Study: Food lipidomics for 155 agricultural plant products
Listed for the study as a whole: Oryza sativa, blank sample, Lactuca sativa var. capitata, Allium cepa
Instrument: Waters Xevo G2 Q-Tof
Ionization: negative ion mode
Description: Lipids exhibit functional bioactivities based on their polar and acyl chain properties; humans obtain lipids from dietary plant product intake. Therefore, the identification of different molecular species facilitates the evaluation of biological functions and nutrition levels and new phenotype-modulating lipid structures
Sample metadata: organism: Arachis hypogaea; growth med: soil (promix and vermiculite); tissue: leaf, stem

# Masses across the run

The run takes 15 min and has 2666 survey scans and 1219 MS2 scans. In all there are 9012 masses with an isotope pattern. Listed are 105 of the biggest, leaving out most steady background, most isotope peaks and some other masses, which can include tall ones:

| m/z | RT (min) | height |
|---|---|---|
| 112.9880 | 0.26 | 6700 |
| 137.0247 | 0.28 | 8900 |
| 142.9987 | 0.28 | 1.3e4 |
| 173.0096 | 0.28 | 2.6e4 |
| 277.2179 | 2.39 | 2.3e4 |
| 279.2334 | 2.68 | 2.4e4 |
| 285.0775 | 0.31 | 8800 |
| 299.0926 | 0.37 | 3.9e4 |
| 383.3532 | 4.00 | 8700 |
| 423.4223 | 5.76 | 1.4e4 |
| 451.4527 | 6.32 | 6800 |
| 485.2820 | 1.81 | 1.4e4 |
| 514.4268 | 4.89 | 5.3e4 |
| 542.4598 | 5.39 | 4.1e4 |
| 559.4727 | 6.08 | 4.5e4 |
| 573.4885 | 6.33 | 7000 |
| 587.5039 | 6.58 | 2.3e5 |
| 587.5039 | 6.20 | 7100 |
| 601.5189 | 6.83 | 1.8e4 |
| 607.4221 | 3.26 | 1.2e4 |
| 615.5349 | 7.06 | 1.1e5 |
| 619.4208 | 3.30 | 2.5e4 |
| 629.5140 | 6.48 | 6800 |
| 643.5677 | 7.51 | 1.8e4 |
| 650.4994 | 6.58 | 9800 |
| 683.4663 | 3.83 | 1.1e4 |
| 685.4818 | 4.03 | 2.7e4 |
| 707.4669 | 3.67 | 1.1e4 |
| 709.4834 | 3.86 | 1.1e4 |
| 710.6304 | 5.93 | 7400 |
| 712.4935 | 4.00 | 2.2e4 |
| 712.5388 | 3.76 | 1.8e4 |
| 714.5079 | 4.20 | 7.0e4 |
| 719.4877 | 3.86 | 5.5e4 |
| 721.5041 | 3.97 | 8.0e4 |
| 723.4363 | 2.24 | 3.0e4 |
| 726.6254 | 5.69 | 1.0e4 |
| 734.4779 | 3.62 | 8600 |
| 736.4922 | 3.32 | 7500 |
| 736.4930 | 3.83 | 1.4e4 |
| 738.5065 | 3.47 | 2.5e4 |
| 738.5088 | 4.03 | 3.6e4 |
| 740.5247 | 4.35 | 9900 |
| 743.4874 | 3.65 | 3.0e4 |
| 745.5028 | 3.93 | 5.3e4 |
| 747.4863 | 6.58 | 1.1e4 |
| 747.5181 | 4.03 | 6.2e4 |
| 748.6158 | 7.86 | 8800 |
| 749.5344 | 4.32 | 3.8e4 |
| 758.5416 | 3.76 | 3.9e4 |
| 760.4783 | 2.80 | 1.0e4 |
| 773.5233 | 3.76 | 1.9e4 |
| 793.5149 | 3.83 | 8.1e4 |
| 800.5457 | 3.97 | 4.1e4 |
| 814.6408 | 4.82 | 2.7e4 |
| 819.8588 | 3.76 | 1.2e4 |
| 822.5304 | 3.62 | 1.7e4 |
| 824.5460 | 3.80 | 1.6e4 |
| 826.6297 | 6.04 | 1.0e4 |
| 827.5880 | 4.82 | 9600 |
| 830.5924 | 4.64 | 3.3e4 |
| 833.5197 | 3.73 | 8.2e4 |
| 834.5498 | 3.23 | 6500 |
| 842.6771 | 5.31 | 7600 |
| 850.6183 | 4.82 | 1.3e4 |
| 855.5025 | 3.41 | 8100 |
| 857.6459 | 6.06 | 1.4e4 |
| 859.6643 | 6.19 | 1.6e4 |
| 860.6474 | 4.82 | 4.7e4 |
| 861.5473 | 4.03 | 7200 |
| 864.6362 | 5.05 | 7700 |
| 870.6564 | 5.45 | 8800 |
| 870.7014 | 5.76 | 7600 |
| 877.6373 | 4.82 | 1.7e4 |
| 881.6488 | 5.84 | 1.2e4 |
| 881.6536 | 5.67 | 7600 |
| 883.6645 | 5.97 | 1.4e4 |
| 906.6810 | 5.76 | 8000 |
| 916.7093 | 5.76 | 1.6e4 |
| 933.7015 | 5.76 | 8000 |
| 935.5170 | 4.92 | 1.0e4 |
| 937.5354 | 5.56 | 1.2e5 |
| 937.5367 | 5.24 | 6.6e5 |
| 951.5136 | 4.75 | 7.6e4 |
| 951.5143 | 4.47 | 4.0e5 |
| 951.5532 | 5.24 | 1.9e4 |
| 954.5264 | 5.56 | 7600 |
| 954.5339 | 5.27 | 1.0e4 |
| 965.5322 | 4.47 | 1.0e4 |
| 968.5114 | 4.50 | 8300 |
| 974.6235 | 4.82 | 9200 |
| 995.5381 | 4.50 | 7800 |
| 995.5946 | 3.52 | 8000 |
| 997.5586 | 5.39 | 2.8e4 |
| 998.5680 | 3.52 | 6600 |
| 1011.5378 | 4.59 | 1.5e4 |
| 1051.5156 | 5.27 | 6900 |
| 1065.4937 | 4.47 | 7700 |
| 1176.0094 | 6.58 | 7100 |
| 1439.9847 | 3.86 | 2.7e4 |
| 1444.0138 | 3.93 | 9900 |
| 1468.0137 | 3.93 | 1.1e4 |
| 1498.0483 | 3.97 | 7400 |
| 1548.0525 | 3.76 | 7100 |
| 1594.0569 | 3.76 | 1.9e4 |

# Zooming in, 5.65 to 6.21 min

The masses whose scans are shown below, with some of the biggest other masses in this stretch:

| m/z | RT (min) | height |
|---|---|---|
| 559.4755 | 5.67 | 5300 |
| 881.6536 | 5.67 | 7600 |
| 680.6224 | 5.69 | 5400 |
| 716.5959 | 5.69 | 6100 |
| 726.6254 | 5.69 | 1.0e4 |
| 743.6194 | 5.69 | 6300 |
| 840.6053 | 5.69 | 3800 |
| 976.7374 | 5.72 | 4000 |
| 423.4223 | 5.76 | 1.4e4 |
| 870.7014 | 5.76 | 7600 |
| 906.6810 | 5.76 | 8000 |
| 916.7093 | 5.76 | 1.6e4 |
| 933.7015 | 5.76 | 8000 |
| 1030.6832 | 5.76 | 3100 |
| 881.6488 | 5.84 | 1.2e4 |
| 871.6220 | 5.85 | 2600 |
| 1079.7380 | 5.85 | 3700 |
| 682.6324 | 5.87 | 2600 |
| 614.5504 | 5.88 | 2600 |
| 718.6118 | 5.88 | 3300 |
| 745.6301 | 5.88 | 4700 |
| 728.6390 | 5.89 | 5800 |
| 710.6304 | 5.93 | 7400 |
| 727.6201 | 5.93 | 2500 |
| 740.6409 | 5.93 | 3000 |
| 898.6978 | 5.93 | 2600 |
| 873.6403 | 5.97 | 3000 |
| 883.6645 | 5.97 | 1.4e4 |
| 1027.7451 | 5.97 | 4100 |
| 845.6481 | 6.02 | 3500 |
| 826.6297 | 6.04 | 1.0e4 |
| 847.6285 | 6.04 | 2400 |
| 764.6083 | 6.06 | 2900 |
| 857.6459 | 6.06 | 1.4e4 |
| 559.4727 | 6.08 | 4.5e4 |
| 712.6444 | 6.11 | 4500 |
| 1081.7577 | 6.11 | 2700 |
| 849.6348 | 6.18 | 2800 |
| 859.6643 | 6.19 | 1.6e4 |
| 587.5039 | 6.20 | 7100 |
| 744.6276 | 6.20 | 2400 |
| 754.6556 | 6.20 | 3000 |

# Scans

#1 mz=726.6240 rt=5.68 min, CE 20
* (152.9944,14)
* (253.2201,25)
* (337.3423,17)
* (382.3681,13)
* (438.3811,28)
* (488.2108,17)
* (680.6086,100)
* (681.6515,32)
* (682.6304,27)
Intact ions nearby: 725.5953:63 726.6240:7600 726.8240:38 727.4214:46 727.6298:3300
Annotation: Ion formula probably C43H84NO7-.

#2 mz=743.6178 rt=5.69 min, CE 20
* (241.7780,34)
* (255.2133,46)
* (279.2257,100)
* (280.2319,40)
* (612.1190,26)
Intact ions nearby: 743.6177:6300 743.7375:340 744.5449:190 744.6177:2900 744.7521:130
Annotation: Appears at about the same time as scan 1, and the two masses fit one molecule, C42H83NO5, as [M+HCOO]- there and [M+NO3]- here. Going by this scan only: Ion formula probably C47H83O6-. A better scan would help confirm this. Much of the strong signal is not assigned to this ion.

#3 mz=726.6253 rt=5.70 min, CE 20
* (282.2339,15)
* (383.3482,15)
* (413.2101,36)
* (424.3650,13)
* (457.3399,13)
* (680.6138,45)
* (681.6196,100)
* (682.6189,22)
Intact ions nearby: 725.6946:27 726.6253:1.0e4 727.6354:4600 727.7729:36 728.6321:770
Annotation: Composition C43H84NO7-; not identified further. A better scan would help confirm this. Much of the strong signal is not assigned to this ion.

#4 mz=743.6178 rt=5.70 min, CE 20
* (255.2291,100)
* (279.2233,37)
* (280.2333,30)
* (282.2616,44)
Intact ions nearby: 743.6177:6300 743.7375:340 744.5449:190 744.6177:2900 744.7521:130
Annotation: Comes out with scan 1, and the two masses fit one molecule, C42H83NO5, as [M+HCOO]- there and [M+NO3]- here. Without that clue: Ion formula probably C47H83O6-. A better scan would help confirm this. Much of the strong signal is not assigned to this ion.

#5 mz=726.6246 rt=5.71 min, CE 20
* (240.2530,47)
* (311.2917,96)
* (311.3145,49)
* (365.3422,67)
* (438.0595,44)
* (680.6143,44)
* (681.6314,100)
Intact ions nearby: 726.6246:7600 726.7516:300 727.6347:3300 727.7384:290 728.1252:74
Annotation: Composition C43H84NO7-; not identified further. A better scan would help confirm this. Much of the strong signal is not assigned to this ion.

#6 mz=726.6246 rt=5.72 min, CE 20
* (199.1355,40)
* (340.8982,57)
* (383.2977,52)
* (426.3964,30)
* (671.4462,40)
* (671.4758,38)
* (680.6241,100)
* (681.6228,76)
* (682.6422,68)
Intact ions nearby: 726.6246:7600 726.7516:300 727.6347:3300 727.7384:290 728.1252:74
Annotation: Ion formula probably C43H84NO7-. A better scan would help confirm this.

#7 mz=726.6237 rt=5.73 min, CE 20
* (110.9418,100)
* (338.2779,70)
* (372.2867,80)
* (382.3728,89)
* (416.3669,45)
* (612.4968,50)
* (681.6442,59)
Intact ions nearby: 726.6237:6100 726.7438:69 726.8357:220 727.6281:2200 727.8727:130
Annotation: Composition C43H84NO7-; not identified further. A better scan would help confirm this.

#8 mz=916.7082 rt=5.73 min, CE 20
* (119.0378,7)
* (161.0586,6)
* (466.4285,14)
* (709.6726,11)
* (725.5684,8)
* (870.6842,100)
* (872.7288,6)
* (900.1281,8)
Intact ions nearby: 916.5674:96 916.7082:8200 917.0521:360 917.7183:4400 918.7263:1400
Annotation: Ion formula probably C51H98NO12-. (p = 0.81).
Peak assignments: m/z 466.4285 C29H56NO3- | m/z 709.6726 C45H89O5- | m/z 870.6842 C50H94O11-•

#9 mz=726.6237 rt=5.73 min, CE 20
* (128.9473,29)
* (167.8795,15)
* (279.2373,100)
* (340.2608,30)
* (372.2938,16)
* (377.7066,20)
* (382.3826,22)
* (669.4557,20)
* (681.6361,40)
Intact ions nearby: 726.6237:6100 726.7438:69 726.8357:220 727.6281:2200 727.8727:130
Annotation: Ion formula probably C43H84NO7-. A better scan would help confirm this. Much of the strong signal is not assigned to this ion.

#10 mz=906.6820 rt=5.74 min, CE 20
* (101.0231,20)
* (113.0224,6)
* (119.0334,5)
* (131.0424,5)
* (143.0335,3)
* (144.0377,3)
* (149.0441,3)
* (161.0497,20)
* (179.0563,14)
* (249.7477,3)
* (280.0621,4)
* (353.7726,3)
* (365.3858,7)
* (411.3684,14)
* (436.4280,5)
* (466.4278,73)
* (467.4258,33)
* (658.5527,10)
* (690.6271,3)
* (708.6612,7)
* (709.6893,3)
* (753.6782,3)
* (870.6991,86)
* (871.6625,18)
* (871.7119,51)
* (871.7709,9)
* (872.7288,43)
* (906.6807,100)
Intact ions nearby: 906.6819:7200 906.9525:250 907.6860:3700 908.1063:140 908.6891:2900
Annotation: Comes out with scan 8, and together they fit one molecule, C50H97NO10, as [M+HCOO]- there and [M+Cl]- here. A weak lead: HexCer 44:1;O4, C50H97NO10, [M+Cl]-. A better scan would help confirm this. (p = 0.51).
Peak assignments: m/z 179.0563 C6H11O6- | m/z 466.4278 C29H56NO3- | m/z 467.4258 C33H55O- | m/z 658.5527 C39H77ClNO4- | m/z 870.6991 C50H96NO10- | m/z 871.6625 C50H94ClNO8-• | m/z 906.6807 C50H97ClNO10- precursor

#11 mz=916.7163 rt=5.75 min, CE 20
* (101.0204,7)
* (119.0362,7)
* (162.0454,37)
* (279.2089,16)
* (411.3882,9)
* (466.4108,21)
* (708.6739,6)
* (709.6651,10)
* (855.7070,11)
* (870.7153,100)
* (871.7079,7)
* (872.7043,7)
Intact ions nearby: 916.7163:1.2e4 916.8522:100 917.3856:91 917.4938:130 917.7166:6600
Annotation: Elutes with scan 10, and together they fit one molecule, C50H97NO10, as [M+Cl]- there and [M+HCOO]- here. That would make the ion C51H98NO12-.

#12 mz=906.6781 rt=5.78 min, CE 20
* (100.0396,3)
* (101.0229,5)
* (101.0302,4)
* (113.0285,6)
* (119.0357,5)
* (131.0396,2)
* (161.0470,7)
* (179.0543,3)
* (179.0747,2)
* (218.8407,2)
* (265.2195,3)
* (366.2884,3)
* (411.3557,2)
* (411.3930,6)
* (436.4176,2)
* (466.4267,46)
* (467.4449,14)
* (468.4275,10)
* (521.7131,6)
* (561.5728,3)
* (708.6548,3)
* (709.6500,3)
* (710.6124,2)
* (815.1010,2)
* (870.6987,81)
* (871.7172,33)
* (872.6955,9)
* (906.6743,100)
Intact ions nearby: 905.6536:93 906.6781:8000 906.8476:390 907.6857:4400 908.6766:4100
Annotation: Comes out with scan 8, and the two masses fit one molecule, C50H97NO10, as [M+HCOO]- there and [M+Cl]- here. A weak lead: HexCer 44:1;O4, C50H97NO10, [M+Cl]-. A better scan would help confirm this. (p = 0.51).
Peak assignments: m/z 119.0357 C4H7O4- | m/z 466.4267 C29H56NO3- | m/z 467.4449 C30H59O3- | m/z 870.6987 C50H96NO10- | m/z 906.6743 C50H97ClNO10- precursor

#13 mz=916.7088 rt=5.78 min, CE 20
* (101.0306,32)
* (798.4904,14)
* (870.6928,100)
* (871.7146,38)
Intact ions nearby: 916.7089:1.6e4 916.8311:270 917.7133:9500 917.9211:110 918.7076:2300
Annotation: Comes out with scan 10, and together they fit one molecule, C50H97NO10, as [M+Cl]- there and [M+HCOO]- here. So this ion is probably C51H98NO12-.

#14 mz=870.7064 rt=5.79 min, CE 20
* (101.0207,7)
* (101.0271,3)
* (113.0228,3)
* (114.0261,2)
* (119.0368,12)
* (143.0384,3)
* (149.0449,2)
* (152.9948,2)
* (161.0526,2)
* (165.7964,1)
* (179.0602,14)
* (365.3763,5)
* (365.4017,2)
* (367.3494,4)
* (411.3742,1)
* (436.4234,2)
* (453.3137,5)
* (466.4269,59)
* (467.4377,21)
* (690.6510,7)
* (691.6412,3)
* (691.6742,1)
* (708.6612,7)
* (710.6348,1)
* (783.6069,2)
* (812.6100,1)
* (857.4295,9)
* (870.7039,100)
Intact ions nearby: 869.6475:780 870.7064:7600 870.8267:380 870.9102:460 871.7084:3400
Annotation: Appears at about the same time as scan 10, and the two masses fit one molecule, C50H97NO10, as [M+Cl]- there and [M-H]- here. Probably HexCer 44:1;O4, C50H97NO10, as [M-H]-. Another ion of the same compound would help confirm this. (p = 0.73).
Peak assignments: m/z 119.0368 C7H5NO-• | m/z 365.3763 C25H49O- | m/z 453.3137 C33H41O- | m/z 466.4269 C29H56NO3- | m/z 691.6412 C48H83O2- | m/z 870.7039 C50H96NO10- precursor

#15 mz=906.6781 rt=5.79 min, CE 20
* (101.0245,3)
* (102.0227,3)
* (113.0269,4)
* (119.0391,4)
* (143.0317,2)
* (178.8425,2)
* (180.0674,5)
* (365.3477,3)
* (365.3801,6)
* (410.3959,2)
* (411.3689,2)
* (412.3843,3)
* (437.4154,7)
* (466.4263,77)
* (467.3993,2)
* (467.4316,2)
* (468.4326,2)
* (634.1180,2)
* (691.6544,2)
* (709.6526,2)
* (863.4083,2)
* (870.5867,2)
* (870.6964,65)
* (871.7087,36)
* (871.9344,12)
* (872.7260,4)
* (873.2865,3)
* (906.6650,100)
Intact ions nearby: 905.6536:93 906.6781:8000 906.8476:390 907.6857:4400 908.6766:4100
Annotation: Appears at about the same time as scan 14, and the two masses fit one molecule, C50H97NO10, as [M-H]- there and [M+Cl]- here. A weak lead: HexCer 44:1;O4, C50H97NO10, [M+Cl]-. (p = 0.53).
Peak assignments: m/z 180.0674 C9H10NO3- | m/z 365.3801 C25H49O- | m/z 437.4154 C32H53- | m/z 466.4263 C29H56NO3-

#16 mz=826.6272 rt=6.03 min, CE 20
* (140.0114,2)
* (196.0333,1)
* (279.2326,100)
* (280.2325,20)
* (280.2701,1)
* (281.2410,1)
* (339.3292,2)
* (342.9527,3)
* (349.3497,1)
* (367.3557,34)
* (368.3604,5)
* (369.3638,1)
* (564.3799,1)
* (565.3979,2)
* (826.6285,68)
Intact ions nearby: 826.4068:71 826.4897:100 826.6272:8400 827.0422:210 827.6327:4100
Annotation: C47H89NO8P-; most likely C47H90NO8P as [M-H]-. No structure assigned. (p = 1.00). Class: Glycerophospholipids.
Peak assignments: m/z 279.2326 C18H31O2- | m/z 367.3557 C24H47O2- | m/z 826.6285 C47H89NO8P- precursor

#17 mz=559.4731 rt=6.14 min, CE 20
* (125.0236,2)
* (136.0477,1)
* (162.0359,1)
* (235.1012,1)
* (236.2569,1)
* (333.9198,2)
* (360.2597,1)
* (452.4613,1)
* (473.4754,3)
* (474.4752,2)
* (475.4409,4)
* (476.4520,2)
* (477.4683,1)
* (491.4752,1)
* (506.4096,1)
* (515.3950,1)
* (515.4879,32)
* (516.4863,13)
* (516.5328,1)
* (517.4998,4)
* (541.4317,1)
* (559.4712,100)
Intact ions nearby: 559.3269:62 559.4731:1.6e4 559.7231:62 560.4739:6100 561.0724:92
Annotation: Composition C36H63O4-; not identified further. A better scan would help confirm this.

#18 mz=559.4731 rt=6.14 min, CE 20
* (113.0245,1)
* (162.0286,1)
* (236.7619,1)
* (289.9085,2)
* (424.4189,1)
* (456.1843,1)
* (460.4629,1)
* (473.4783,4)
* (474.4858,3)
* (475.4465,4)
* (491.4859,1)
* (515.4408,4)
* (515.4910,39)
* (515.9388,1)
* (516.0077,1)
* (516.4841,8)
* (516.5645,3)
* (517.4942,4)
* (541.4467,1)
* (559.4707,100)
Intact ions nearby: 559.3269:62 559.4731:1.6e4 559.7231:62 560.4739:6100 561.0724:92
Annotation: Ion formula probably C36H63O4-. A better scan would help confirm this.

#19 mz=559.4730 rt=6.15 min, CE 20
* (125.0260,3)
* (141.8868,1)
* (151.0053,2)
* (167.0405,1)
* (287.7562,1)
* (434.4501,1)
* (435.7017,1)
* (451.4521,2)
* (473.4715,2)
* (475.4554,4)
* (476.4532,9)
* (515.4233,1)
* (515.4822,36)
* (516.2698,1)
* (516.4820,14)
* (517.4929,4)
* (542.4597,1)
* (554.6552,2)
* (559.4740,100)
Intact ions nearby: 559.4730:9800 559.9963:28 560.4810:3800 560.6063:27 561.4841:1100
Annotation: Ion formula probably C36H63O4-. A better scan would help confirm this. (p = 0.70).
Peak assignments: m/z 451.4521 C30H59O2- | m/z 473.4715 C33H61O- | m/z 515.4822 C35H63O2- | m/z 559.4740 C36H63O4- precursor

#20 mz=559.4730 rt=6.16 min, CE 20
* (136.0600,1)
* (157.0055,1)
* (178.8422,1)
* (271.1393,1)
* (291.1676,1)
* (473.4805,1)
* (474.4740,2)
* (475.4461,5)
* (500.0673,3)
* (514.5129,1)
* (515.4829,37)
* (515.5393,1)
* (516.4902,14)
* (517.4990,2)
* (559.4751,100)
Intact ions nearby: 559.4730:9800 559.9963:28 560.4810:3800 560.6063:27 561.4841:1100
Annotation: Ion formula probably C36H63O4-. A better scan would help confirm this. (p = 0.70).
Peak assignments: m/z 515.4829 C35H63O2- | m/z 559.4751 C36H63O4- precursor

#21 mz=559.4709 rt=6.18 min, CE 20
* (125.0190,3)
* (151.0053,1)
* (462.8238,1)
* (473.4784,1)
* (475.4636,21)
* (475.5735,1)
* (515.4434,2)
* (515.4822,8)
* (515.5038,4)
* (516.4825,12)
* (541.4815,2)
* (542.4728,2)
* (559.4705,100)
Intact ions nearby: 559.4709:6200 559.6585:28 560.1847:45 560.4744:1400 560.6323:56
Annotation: Ion formula probably C36H63O4-. A better scan would help confirm this.

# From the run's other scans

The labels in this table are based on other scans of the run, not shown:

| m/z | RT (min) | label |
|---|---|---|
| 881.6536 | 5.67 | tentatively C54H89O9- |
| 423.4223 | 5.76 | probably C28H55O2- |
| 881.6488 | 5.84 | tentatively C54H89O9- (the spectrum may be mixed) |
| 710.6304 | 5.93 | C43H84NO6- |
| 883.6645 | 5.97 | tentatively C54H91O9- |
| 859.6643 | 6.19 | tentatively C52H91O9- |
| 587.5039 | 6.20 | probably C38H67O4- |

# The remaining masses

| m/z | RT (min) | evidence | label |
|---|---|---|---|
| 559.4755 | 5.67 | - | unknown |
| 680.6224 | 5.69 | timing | probably [M-H]- of the molecule that gives 726.6254 (tentatively C42H83NO5) |
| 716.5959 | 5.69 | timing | probably [M+Cl]- of the molecule that gives 726.6254 (tentatively C42H83NO5) |
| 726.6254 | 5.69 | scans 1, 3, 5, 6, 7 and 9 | tentatively C43H84NO7-, which with 680.6224 and 716.5959 fits [M+HCOO]- of C42H83NO5 |
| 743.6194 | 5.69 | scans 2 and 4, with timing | tentatively C47H83O6- (the spectrum may be mixed), though it may just be [M+NO3]- of the molecule that gives 726.6254 (tentatively C42H83NO5) |
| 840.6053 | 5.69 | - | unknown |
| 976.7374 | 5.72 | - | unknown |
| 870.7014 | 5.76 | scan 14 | likely HexCer 44:1;O4, C50H97NO10 [M-H]- |
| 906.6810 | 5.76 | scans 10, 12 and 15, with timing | probably [M+Cl]- of the molecule that gives 870.7014 (likely HexCer 44:1;O4) |
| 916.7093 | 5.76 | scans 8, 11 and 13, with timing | probably [M+HCOO]- of the molecule that gives 870.7014 (likely HexCer 44:1;O4) |
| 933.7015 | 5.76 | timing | probably [M+NO3]- of the molecule that gives 870.7014 (likely HexCer 44:1;O4) |
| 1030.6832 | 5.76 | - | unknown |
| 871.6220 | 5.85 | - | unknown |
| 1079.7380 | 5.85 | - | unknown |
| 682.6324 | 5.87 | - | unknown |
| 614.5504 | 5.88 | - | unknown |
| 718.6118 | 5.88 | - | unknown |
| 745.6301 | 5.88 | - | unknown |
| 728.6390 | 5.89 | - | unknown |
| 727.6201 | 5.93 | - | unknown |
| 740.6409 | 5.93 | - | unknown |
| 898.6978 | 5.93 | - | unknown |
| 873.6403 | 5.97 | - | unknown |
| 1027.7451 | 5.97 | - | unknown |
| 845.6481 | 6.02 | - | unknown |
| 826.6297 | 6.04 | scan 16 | probably C47H90NO8P [M-H]- |
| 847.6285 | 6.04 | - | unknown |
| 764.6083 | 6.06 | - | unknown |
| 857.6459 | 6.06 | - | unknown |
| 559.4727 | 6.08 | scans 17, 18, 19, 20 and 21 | probably C36H63O4- |
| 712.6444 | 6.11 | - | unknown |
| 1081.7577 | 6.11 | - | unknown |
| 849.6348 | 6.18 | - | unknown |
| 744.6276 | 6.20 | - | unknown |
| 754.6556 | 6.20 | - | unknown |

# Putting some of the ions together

- At 5.69 min, 3 masses probably come from one molecule, C42H83NO5: 726.6254 [M+HCOO]-, 680.6224 [M-H]- and 716.5959 [M+Cl]-.
- At 5.76 min, 4 masses probably come from one molecule, likely HexCer 44:1;O4 (C50H97NO10): 870.7014 [M-H]-, 916.7093 [M+HCOO]-, 906.6810 [M+Cl]- and 933.7015 [M+NO3]-.